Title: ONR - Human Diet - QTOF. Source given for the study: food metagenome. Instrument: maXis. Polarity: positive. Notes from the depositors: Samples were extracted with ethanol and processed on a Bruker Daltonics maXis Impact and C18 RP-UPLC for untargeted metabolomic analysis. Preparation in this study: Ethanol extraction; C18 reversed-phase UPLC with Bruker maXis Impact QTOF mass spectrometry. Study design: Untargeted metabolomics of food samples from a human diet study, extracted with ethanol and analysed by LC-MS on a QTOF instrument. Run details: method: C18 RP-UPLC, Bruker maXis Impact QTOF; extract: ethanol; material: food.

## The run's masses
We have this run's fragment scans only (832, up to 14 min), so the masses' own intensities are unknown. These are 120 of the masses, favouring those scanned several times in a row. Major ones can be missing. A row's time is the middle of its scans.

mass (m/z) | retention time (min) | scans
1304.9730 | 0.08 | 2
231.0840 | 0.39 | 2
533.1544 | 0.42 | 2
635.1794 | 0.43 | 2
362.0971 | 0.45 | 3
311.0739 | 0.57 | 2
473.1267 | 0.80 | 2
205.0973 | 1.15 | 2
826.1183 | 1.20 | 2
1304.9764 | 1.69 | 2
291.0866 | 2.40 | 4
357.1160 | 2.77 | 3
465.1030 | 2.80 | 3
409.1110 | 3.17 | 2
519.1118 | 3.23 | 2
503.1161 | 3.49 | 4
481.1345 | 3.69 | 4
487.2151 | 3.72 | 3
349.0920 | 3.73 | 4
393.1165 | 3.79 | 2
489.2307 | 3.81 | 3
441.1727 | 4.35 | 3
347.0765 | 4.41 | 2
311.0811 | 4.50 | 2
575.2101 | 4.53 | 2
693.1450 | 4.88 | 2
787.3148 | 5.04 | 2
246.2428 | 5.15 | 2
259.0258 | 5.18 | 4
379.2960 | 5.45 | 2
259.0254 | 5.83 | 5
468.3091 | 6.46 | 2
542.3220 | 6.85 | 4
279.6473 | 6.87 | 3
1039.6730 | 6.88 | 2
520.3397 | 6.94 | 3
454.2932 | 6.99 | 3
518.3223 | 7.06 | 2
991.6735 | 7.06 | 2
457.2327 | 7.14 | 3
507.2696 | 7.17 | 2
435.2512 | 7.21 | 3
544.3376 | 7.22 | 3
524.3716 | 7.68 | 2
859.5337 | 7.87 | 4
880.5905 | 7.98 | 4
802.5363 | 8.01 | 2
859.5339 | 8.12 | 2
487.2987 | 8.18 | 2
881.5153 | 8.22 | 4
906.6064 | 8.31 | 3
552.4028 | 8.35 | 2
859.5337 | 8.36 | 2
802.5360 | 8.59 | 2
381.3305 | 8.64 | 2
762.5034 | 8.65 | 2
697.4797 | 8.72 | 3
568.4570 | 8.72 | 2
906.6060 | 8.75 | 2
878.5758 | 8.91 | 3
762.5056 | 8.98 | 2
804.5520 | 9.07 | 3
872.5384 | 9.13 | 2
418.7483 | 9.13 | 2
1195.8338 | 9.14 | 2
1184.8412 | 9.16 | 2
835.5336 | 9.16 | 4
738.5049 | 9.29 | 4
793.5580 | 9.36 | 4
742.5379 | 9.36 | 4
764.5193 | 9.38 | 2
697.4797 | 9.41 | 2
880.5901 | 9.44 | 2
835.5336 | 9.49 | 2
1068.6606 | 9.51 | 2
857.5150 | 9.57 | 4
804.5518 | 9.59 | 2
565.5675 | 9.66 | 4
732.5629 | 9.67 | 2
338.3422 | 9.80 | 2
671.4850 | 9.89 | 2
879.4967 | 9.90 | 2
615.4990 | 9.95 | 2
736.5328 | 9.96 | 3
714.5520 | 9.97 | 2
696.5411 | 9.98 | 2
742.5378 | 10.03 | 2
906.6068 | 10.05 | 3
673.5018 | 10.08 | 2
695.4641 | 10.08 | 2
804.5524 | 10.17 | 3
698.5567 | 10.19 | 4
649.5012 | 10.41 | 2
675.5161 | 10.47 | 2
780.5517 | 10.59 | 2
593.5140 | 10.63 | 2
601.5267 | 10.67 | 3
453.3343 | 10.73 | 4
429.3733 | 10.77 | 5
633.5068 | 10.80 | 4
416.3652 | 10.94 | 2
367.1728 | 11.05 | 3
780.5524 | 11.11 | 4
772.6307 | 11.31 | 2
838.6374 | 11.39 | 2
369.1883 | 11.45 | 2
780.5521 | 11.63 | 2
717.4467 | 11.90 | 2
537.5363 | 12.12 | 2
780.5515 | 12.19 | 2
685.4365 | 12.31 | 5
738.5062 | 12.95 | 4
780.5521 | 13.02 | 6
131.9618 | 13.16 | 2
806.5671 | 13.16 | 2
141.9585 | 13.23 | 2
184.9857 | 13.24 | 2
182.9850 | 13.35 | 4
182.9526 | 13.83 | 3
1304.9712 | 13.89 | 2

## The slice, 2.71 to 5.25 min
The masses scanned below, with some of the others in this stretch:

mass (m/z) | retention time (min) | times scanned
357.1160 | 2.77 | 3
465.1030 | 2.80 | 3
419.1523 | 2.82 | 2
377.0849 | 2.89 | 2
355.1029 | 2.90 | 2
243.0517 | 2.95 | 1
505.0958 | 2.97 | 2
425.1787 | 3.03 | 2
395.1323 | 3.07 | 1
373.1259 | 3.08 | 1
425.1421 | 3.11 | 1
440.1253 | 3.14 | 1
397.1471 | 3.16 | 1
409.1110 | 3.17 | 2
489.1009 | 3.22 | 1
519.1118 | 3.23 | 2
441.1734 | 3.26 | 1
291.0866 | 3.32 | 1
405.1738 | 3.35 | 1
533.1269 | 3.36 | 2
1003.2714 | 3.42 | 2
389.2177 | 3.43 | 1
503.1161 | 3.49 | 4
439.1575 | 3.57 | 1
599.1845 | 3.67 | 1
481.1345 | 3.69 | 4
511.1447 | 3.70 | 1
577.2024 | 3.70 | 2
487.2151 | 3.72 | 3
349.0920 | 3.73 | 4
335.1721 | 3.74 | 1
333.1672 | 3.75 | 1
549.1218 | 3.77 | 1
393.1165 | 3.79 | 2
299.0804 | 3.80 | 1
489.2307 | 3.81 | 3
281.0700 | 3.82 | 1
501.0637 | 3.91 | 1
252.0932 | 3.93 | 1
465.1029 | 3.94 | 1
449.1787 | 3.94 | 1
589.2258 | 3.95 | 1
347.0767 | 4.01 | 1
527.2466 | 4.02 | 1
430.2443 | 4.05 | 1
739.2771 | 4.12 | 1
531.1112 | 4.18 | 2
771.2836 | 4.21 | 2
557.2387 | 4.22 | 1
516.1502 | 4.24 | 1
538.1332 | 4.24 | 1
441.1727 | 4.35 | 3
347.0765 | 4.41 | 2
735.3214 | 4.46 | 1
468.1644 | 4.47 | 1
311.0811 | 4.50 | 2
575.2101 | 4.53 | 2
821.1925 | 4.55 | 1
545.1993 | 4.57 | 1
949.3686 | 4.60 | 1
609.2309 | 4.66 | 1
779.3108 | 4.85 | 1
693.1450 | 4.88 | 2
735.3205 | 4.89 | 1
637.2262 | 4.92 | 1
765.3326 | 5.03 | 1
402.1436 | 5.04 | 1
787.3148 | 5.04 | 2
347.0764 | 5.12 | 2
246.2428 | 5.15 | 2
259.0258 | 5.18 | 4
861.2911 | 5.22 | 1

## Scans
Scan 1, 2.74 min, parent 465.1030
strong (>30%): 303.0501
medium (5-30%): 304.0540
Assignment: The ion is C21H21O12+. Likely class: Flavonoids.
Peak formulas, by exact mass:
  m/z 303.0501 C15H11O7+

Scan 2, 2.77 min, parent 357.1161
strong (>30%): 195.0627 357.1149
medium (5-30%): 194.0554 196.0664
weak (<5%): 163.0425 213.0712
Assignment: Likely formula C14H22O9 ([M+Na]+, ion C14H22NaO9+). A better scan would help confirm this.
Peak formulas, by exact mass:
  m/z 357.1149 C14H22NaO9+ (precursor)
  m/z 195.0627 C8H12NaO4+

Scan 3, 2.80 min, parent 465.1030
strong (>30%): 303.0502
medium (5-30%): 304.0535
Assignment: The ion is C21H21O12+. Likely class: Flavonoids.
Peak formulas, by exact mass:
  m/z 303.0502 C15H11O7+

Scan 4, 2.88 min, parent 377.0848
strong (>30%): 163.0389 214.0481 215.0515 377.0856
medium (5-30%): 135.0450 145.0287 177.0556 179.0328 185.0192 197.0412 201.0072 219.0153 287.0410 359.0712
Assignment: The ion is C16H18NaO9+.

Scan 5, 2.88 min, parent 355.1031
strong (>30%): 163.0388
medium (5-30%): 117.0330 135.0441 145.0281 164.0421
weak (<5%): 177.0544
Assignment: [M+H]+, C16H18O9, c1c(C=CC(=O)OC2CC(O)(C(=O)O)CC(O)C2O)ccc(O)c1O, Chlorogenic Acid [level 2] The spectrum does not separate it from Cryptochlorogenic acid (O=C(C=Cc1ccc(O)c(O)c1)OC1C(O)CC(O)(C(=O)O)CC1O). Belongs to Organooxygen compounds.
Peak formulas, by exact mass:
  m/z 163.0388 C9H7O3+
  m/z 145.0281 C9H5O2+
  m/z 135.0441 C8H7O2+
  m/z 117.0330 C8H5O+

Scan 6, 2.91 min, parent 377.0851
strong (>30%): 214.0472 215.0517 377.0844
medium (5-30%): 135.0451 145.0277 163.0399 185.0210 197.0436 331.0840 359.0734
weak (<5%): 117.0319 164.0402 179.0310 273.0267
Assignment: Comes out with scan 5, and together they fit one molecule, C16H18O9, as [M+H]+ there and [M+Na]+ here. Chlorogenic Acid, O=C(C=Cc1ccc(O)c(O)c1)OC1CC(O)(C(=O)O)CC(O)C1O or a close isomer (C16H18O9, [M+Na]+).
Ranked candidates for C16H18O9 [M+Na]+:
  Chlorogenic Acid, O=C(C=Cc1ccc(O)c(O)c1)OC1CC(O)(C(=O)O)CC(O)C1O (27%)
  Cryptochlorogenic acid, O=C(C=Cc1ccc(O)c(O)c1)OC1C(O)CC(O)(C(=O)O)CC1O (8%)
  1-Caffeoylquinic acid, O=C(C=Cc1ccc(O)c(O)c1)OC1(C(=O)O)CC(O)C(O)C(O)C1 (7%)
  O=C(C=Cc1ccc(O)c(O)c1)OC1CCCC(O)(C(=O)O)C1(O)O (4%)
  O=C(C=Cc1ccc(O)c(O)c1)OC1CC(C(=O)O)C(O)C(O)C1O (4%)
  other (50%)
Peak formulas, by exact mass:
  m/z 377.0844 C16H18NaO9+ (precursor)
  m/z 359.0734 C16H16NaO8+ (H2O lost)
  m/z 215.0517 C7H12NaO6+
  m/z 214.0472 C9H10O6+•
  m/z 197.0436 C9H9O5+
  m/z 185.0210 C9H6NaO3+
  m/z 179.0310 C7H8NaO4+
  m/z 145.0277 C9H5O2+
  m/z 117.0319 C6H6NaO+

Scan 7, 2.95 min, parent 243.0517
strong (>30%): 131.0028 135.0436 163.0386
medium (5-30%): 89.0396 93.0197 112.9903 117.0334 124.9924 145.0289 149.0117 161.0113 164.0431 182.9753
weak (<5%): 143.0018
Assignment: Probably not a sample metabolite as such: calcium adduct ion, CaC7H13N3O4+.

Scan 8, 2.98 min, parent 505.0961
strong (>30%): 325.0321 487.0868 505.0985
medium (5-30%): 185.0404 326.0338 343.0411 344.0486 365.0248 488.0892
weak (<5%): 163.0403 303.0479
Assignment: Likely formula C21H22O13 ([M+Na]+, ion C21H22NaO13+).
Peak formulas, by exact mass:
  m/z 505.0985 C21H22NaO13+ (precursor)
  m/z 343.0411 C15H12NaO8+
  m/z 325.0321 C15H10NaO7+
  m/z 303.0479 C13H12NaO7+

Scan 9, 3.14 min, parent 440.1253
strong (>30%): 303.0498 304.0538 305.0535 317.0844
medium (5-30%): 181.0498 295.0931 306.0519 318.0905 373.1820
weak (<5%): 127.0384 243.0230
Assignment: Ranked ion formulas (unconfirmed): C20H23N3NaO5S+, score 0.09.

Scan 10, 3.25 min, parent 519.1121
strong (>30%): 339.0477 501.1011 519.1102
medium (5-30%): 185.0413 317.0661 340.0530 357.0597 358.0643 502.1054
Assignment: Tentative composition C22H24NaO13+.
Peak formulas, by exact mass:
  m/z 519.1102 C22H24NaO13+ (precursor)
  m/z 501.1011 C22H22NaO12+ (H2O lost)
  m/z 357.0597 C18H13O8+
  m/z 339.0477 C16H12NaO7+
  m/z 317.0661 C16H13O7+
  m/z 185.0413 C6H10NaO5+

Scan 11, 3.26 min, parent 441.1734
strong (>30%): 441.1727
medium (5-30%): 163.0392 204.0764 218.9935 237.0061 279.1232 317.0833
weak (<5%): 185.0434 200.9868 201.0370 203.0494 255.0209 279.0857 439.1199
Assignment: Tentative composition C19H30NaO10+.
Peak formulas, by exact mass:
  m/z 441.1727 C19H30NaO10+ (precursor)
  m/z 317.0833 C11H18NaO9+
  m/z 279.1232 C15H19O5+
  m/z 204.0764 C10H13NaO3+•
  m/z 201.0370 C6H10NaO6+
  m/z 163.0392 C9H7O3+

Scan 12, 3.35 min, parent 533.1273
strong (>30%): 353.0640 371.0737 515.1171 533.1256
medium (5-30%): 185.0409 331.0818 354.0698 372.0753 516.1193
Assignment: Likely formula C23H26O13 ([M+Na]+, ion C23H26NaO13+).
Peak formulas, by exact mass:
  m/z 533.1256 C23H26NaO13+ (precursor)
  m/z 515.1171 C23H24NaO12+ (H2O lost)
  m/z 371.0737 C17H16NaO8+
  m/z 353.0640 C17H14NaO7+
  m/z 331.0818 C17H15O7+

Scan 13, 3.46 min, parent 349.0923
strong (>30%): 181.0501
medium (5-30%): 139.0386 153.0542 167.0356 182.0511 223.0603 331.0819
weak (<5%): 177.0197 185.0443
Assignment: Likely formula C17H16O8 ([M+H]+, ion C17H17O8+). Likely class: Flavonoids.
Ranked candidates for C17H16O8 [M+H]+:
  2-(4-hydroxy-3,5-dimethoxyphenyl)chromene-2,3,5,7-tetrol, COc1cc(C2(O)Oc3cc(O)cc(O)c3C=C2O)cc(OC)c1O (10%)
  COc1cc(OC)c2c(c1)OC(c1cc(O)c(O)c(O)c1)C(O)C2=O (3%)
  other (87%)
Peak formulas, by exact mass:
  m/z 331.0819 C17H15O7+ (H2O lost)
  m/z 223.0603 C11H11O5+
  m/z 185.0443 C8H9O5+
  m/z 181.0501 C9H9O4+
  m/z 153.0542 C8H9O3+
  m/z 139.0386 C7H7O3+

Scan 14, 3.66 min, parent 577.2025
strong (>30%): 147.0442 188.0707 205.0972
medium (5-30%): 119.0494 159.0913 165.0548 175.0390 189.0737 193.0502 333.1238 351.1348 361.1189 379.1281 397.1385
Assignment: Precursor loses C6H12O6 to 397.1385. Small ions: 159.0913 C10H11N2+.

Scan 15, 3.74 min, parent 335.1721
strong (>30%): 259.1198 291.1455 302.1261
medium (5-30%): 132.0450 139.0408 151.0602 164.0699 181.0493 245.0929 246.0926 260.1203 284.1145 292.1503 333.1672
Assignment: Likely formula C16H22N4O4 ([M+H]+, ion C16H23N4O4+). A better scan would help confirm this.
Ranked candidates for C16H22N4O4 [M+H]+:
  COc1cc(C=CC(=O)NC2CCCN2C(=N)N)cc(OC)c1O (in silico) (11%)
  other (89%)
Peak formulas, by exact mass:
  m/z 302.1261 C16H18N2O4+•
  m/z 291.1455 C14H19N4O3+ (C2H4O lost)
  m/z 284.1145 C16H16N2O3+•
  m/z 259.1198 C13H15N4O2+ (C3H8O2 lost)
  m/z 245.0929 C13H13N2O3+ (C3H10N2O lost)
  m/z 181.0493 C9H9O4+
  m/z 164.0699 C9H10NO2+
  m/z 132.0450 C8H6NO+

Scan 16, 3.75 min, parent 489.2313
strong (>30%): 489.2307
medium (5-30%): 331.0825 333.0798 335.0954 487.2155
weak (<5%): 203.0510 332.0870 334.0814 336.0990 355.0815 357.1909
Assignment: Likely formula C21H38O11 ([M+Na]+, ion C21H38NaO11+).
Peak formulas, by exact mass:
  m/z 489.2307 C21H38NaO11+ (precursor)
  m/z 357.1909 C18H29O7+
  m/z 335.0954 C11H20NaO10+
  m/z 333.0798 C11H18NaO10+

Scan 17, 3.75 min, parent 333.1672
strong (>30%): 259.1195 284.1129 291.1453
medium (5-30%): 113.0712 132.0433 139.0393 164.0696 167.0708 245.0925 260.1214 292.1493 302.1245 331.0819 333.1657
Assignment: Tentative composition C15H21N6O3+.
Peak formulas, by exact mass:
  m/z 333.1657 C15H21N6O3+ (precursor)
  m/z 302.1245 C14H16N5O3+ (CH5N lost)
  m/z 291.1453 C14H19N4O3+ (CH2N2 lost)
  m/z 259.1195 C13H15N4O2+ (C2H6N2O lost)
  m/z 245.0925 C13H13N2O3+ (C2H8N4 lost)
  m/z 167.0708 C9H11O3+
  m/z 139.0393 C7H7O3+
  m/z 113.0712 C5H9N2O+

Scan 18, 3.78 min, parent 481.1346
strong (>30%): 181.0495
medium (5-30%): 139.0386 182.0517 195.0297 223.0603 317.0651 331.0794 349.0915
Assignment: Likely formula C22H24O12 ([M+H]+, ion C22H25O12+).
Peak formulas, by exact mass:
  m/z 349.0915 C17H17O8+
  m/z 317.0651 C16H13O7+
  m/z 223.0603 C11H11O5+
  m/z 195.0297 C9H7O5+
  m/z 181.0495 C9H9O4+
  m/z 139.0386 C7H7O3+

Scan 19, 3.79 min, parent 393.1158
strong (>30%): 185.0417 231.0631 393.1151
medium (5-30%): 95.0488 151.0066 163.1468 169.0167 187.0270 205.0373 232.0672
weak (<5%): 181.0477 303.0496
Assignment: Likely formula C17H22O9 ([M+Na]+, ion C17H22NaO9+).
Peak formulas, by exact mass:
  m/z 393.1151 C17H22NaO9+ (precursor)
  m/z 231.0631 C11H12NaO4+
  m/z 185.0417 C6H10NaO5+
  m/z 181.0477 C7H10NaO4+
  m/z 95.0488 C6H7O+

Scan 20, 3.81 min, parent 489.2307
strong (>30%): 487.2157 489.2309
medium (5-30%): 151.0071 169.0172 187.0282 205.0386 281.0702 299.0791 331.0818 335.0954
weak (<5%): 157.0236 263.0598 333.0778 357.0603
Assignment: The ion is C21H38NaO11+. A better scan would help confirm this.

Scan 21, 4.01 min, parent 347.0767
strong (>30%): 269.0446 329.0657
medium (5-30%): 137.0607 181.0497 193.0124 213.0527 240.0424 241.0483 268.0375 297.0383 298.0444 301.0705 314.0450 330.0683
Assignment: Likely formula C17H14O8 ([M+H]+, ion C17H15O8+).
Peak formulas, by exact mass:
  m/z 329.0657 C17H13O7+ (H2O lost)
  m/z 301.0705 C16H13O6+ (CH2O2 lost)
  m/z 297.0383 C16H9O6+
  m/z 269.0446 C15H9O5+ (C2H6O3 lost)
  m/z 268.0375 C15H8O5+•
  m/z 240.0424 C14H8O4+•
  m/z 193.0124 C9H5O5+
  m/z 181.0497 C9H9O4+
  m/z 137.0607 C8H9O2+

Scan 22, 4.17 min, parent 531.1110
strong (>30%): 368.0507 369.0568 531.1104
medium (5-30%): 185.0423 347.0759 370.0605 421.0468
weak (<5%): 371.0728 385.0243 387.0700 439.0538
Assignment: Likely Syringetin-3-O-glucoside, COc1cc(-c2oc3cc(O)cc(O)c3c(=O)c2OC2OC(CO)C(O)C(O)C2O)cc(OC)c1O or a close isomer (C23H24O13, [M+Na]+). Likely class: Flavonoids.
Peak formulas, by exact mass:
  m/z 531.1104 C23H24NaO13+ (precursor)
  m/z 387.0700 C19H15O9+
  m/z 371.0728 C17H16NaO8+
  m/z 369.0568 C17H14NaO8+
  m/z 368.0507 C17H13NaO8+•
  m/z 347.0759 C17H15O8+
  m/z 185.0423 C6H10NaO5+

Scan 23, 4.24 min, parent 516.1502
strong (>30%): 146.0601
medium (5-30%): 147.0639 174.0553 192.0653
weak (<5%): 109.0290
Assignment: Ranked ion formulas (unconfirmed): C17H30N3O13S+, score 0.42.

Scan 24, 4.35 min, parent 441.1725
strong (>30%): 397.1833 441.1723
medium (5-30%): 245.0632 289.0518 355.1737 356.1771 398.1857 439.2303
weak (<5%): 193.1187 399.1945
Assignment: Likely formula C19H30O10 ([M+Na]+, ion C19H30NaO10+).
Peak formulas, by exact mass:
  m/z 441.1723 C19H30NaO10+ (precursor)
  m/z 397.1833 C18H30NaO8+ (CO2 lost)
  m/z 355.1737 C16H28NaO7+ (C3H2O3 lost)
  m/z 245.0632 C8H14NaO7+

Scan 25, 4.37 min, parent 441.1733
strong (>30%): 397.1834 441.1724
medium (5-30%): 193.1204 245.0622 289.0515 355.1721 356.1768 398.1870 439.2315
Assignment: Likely formula C19H30O10 ([M+Na]+, ion C19H30NaO10+).
Peak formulas, by exact mass:
  m/z 441.1724 C19H30NaO10+ (precursor)
  m/z 397.1834 C18H30NaO8+ (CO2 lost)
  m/z 355.1721 C16H28NaO7+ (C3H2O3 lost)
  m/z 245.0622 C8H14NaO7+
  m/z 193.1204 C10H18NaO2+

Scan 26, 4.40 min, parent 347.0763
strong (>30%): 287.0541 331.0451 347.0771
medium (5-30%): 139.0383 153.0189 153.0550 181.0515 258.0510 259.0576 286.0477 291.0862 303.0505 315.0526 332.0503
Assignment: Syringetin, COc1cc(-c2oc3cc(O)cc(O)c3c(=O)c2O)cc(OC)c1O or a close isomer (C17H14O8, [M+H]+). Likely class: Flavonoids.
Ranked candidates for C17H14O8 [M+H]+:
  Syringetin, COc1cc(-c2oc3cc(O)cc(O)c3c(=O)c2O)cc(OC)c1O (16%)
  other (84%)
Peak formulas, by exact mass:
  m/z 347.0771 C17H15O8+ (precursor)
  m/z 331.0451 C16H11O8+ (CH4 lost)
  m/z 303.0505 C15H11O7+ (C2H4O lost)
  m/z 291.0862 C15H15O6+ (C2O2 lost)
  m/z 287.0541 C15H11O6+ (C2H4O2 lost)
  m/z 286.0477 C15H10O6+•
  m/z 153.0550 C8H9O3+
  m/z 153.0189 C7H5O4+
  m/z 139.0383 C7H7O3+

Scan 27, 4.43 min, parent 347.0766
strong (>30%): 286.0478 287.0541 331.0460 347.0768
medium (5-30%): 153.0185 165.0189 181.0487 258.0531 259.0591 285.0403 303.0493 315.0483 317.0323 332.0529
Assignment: Syringetin, COc1cc(-c2oc3cc(O)cc(O)c3c(=O)c2O)cc(OC)c1O or a close isomer (C17H14O8, [M+H]+).
Ranked candidates for C17H14O8 [M+H]+:
  Syringetin, COc1cc(-c2oc3cc(O)cc(O)c3c(=O)c2O)cc(OC)c1O (16%)
  other (84%)
Peak formulas, by exact mass:
  m/z 347.0768 C17H15O8+ (precursor)
  m/z 332.0529 C16H12O8+•
  m/z 331.0460 C16H11O8+ (CH4 lost)
  m/z 303.0493 C15H11O7+ (C2H4O lost)
  m/z 287.0541 C15H11O6+ (C2H4O2 lost)
  m/z 286.0478 C15H10O6+•
  m/z 285.0403 C15H9O6+ (C2H6O2 lost)
  m/z 259.0591 C14H11O5+ (C3H4O3 lost)
  m/z 258.0531 C14H10O5+•
  m/z 181.0487 C9H9O4+
  m/z 165.0189 C8H5O4+
  m/z 153.0185 C7H5O4+

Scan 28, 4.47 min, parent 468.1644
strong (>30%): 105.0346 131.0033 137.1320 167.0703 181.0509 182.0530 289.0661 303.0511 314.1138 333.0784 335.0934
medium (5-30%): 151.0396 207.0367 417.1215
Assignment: Tentative composition C23H27NNaO8+. This ion alone may not settle the call.

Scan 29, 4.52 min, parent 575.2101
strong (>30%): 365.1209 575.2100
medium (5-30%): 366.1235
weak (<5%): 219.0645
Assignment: Likely formula C27H36O12 ([M+Na]+, ion C27H36NaO12+).
Ranked candidates for C27H36O12 [M+Na]+:
  COc1cc(C2Oc3cc(CCCOC4OC(C)C(O)C(O)C4O)cc(OC)c3OC2CO)cc(OC)c1O (21%)
  other (79%)
Peak formulas, by exact mass:
  m/z 575.2100 C27H36NaO12+ (precursor)
  m/z 365.1209 C16H22NaO8+
  m/z 219.0645 C12H11O4+

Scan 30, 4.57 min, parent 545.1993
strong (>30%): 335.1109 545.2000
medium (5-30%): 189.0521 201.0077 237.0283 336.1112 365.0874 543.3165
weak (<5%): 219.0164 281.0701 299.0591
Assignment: The ion is C26H34NaO11+.
Peak formulas, by exact mass:
  m/z 545.2000 C26H34NaO11+ (precursor)
  m/z 365.0874 C17H17O9+
  m/z 335.1109 C15H20NaO7+
  m/z 299.0591 C7H16NaO11+
  m/z 189.0521 C9H10NaO3+

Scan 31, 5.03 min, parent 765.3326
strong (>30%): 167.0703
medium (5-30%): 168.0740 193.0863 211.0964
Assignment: Tentative composition C38H53O16+.
Peak formulas, by exact mass:
  m/z 211.0964 C11H15O4+
  m/z 193.0863 C11H13O3+
  m/z 167.0703 C9H11O3+

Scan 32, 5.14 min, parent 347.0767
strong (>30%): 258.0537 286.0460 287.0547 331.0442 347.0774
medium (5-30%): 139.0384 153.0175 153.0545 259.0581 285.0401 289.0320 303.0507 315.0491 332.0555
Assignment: Syringetin, COc1cc(-c2oc3cc(O)cc(O)c3c(=O)c2O)cc(OC)c1O or a close isomer (C17H14O8, [M+H]+). Likely class: Flavonoids.
Ranked candidates for C17H14O8 [M+H]+:
  Syringetin, COc1cc(-c2oc3cc(O)cc(O)c3c(=O)c2O)cc(OC)c1O (14%)
  other (86%)
Peak formulas, by exact mass:
  m/z 347.0774 C17H15O8+ (precursor)
  m/z 331.0442 C16H11O8+ (CH4 lost)
  m/z 315.0491 C16H11O7+ (CH4O lost)
  m/z 303.0507 C15H11O7+ (C2H4O lost)
  m/z 287.0547 C15H11O6+ (C2H4O2 lost)
  m/z 285.0401 C15H9O6+ (C2H6O2 lost)
  m/z 153.0545 C8H9O3+
  m/z 153.0175 C7H5O4+
  m/z 139.0384 C7H7O3+

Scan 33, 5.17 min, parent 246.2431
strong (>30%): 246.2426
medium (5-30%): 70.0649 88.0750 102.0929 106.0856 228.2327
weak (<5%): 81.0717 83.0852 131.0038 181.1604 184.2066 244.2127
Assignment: The ion is C14H32NO2+.
Peak formulas, by exact mass:
  m/z 246.2426 C14H32NO2+ (precursor)
  m/z 228.2327 C14H30NO+ (H2O lost)
  m/z 184.2066 C12H26N+ (C2H6O2 lost)
  m/z 83.0852 C6H11+

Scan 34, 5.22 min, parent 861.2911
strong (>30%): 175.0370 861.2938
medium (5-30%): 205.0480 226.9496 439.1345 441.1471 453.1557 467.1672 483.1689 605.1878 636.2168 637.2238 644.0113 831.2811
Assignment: Tentative composition C43H50NaO17+.
Peak formulas, by exact mass:
  m/z 861.2938 C43H50NaO17+ (precursor)
  m/z 831.2811 C42H48NaO16+ (CH2O lost)
  m/z 637.2238 C32H38NaO12+
  m/z 636.2168 C32H37NaO12+•
  m/z 605.1878 C29H33O14+
  m/z 467.1672 C24H28NaO8+
  m/z 453.1557 C25H25O8+
  m/z 205.0480 C9H10NaO4+
  m/z 175.0370 C8H8NaO3+

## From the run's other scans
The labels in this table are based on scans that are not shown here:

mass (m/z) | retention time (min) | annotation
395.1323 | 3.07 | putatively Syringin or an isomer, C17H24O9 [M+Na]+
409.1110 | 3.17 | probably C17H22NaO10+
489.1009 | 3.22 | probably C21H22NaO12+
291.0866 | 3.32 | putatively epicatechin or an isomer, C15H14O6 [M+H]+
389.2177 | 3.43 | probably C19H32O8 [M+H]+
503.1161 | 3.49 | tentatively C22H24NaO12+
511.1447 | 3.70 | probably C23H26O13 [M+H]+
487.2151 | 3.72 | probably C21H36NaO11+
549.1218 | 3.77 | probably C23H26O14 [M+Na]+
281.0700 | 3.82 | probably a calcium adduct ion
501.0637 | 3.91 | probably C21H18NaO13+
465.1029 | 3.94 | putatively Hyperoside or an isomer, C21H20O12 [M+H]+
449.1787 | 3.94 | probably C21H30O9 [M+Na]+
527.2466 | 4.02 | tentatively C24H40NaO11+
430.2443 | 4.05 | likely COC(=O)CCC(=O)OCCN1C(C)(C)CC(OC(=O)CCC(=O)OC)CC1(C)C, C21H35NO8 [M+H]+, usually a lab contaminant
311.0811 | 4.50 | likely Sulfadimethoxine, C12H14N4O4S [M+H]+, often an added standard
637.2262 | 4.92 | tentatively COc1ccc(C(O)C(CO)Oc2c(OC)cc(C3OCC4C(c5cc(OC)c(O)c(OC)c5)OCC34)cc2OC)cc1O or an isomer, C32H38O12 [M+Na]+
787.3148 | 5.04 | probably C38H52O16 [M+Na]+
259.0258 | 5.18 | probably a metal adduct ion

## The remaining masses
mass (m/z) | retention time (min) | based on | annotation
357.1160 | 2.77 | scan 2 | probably C14H22O9 [M+Na]+
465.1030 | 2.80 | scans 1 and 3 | C21H21O12+
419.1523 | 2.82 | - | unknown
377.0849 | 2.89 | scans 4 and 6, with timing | probably [M+Na]+ of the molecule that gives 355.1029 (putatively Chlorogenic Acid or an isomer)
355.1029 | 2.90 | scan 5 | putatively Chlorogenic Acid or an isomer, C16H18O9 [M+H]+
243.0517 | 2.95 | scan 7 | probably a calcium adduct ion
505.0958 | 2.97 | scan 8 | probably C21H22O13 [M+Na]+
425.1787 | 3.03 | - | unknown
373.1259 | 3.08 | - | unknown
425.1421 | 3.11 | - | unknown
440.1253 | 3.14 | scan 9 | unknown
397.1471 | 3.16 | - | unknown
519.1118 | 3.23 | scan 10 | tentatively C22H24NaO13+
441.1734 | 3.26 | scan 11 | tentatively C19H30NaO10+
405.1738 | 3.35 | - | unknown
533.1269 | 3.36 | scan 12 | probably C23H26O13 [M+Na]+
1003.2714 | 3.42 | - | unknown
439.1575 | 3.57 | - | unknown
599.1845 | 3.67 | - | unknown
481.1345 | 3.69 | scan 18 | probably C22H24O12 [M+H]+
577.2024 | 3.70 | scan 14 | unknown
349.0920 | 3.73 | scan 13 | probably C17H16O8 [M+H]+
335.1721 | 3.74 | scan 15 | probably C16H22N4O4 [M+H]+
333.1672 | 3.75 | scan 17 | tentatively C15H21N6O3+
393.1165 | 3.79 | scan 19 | probably C17H22O9 [M+Na]+
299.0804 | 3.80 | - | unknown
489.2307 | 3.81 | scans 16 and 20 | probably C21H38O11 [M+Na]+
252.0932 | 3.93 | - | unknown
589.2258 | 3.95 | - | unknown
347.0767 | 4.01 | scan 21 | probably C17H14O8 [M+H]+
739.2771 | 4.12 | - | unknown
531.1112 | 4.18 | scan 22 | likely Syringetin-3-O-glucoside or an isomer, C23H24O13 [M+Na]+
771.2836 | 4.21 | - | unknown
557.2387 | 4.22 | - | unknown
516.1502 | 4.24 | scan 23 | unknown
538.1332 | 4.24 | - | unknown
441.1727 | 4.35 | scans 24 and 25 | probably C19H30O10 [M+Na]+
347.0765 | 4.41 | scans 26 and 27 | Syringetin or an isomer, C17H14O8 [M+H]+
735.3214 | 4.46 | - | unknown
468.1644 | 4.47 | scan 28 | tentatively C23H27NNaO8+
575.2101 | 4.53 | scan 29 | probably C27H36O12 [M+Na]+
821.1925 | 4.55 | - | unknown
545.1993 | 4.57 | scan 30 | C26H34NaO11+
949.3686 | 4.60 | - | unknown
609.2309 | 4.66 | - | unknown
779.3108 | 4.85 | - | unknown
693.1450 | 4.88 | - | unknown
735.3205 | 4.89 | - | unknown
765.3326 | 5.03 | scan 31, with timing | probably [M+H]+ of the molecule that gives 787.3148 (C38H52O16)
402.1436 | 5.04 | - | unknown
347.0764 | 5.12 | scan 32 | Syringetin or an isomer, C17H14O8 [M+H]+
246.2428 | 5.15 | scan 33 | C14H32NO2+
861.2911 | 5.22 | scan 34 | tentatively C43H50NaO17+

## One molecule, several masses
- At 2.90 min, 2 masses probably come from one molecule, putatively Chlorogenic Acid or an isomer (C16H18O9): 355.1029 [M+H]+ and 377.0849 [M+Na]+.
- At 5.04 min, 2 masses probably come from one molecule, C38H52O16: 787.3148 [M+Na]+ and 765.3326 [M+H]+.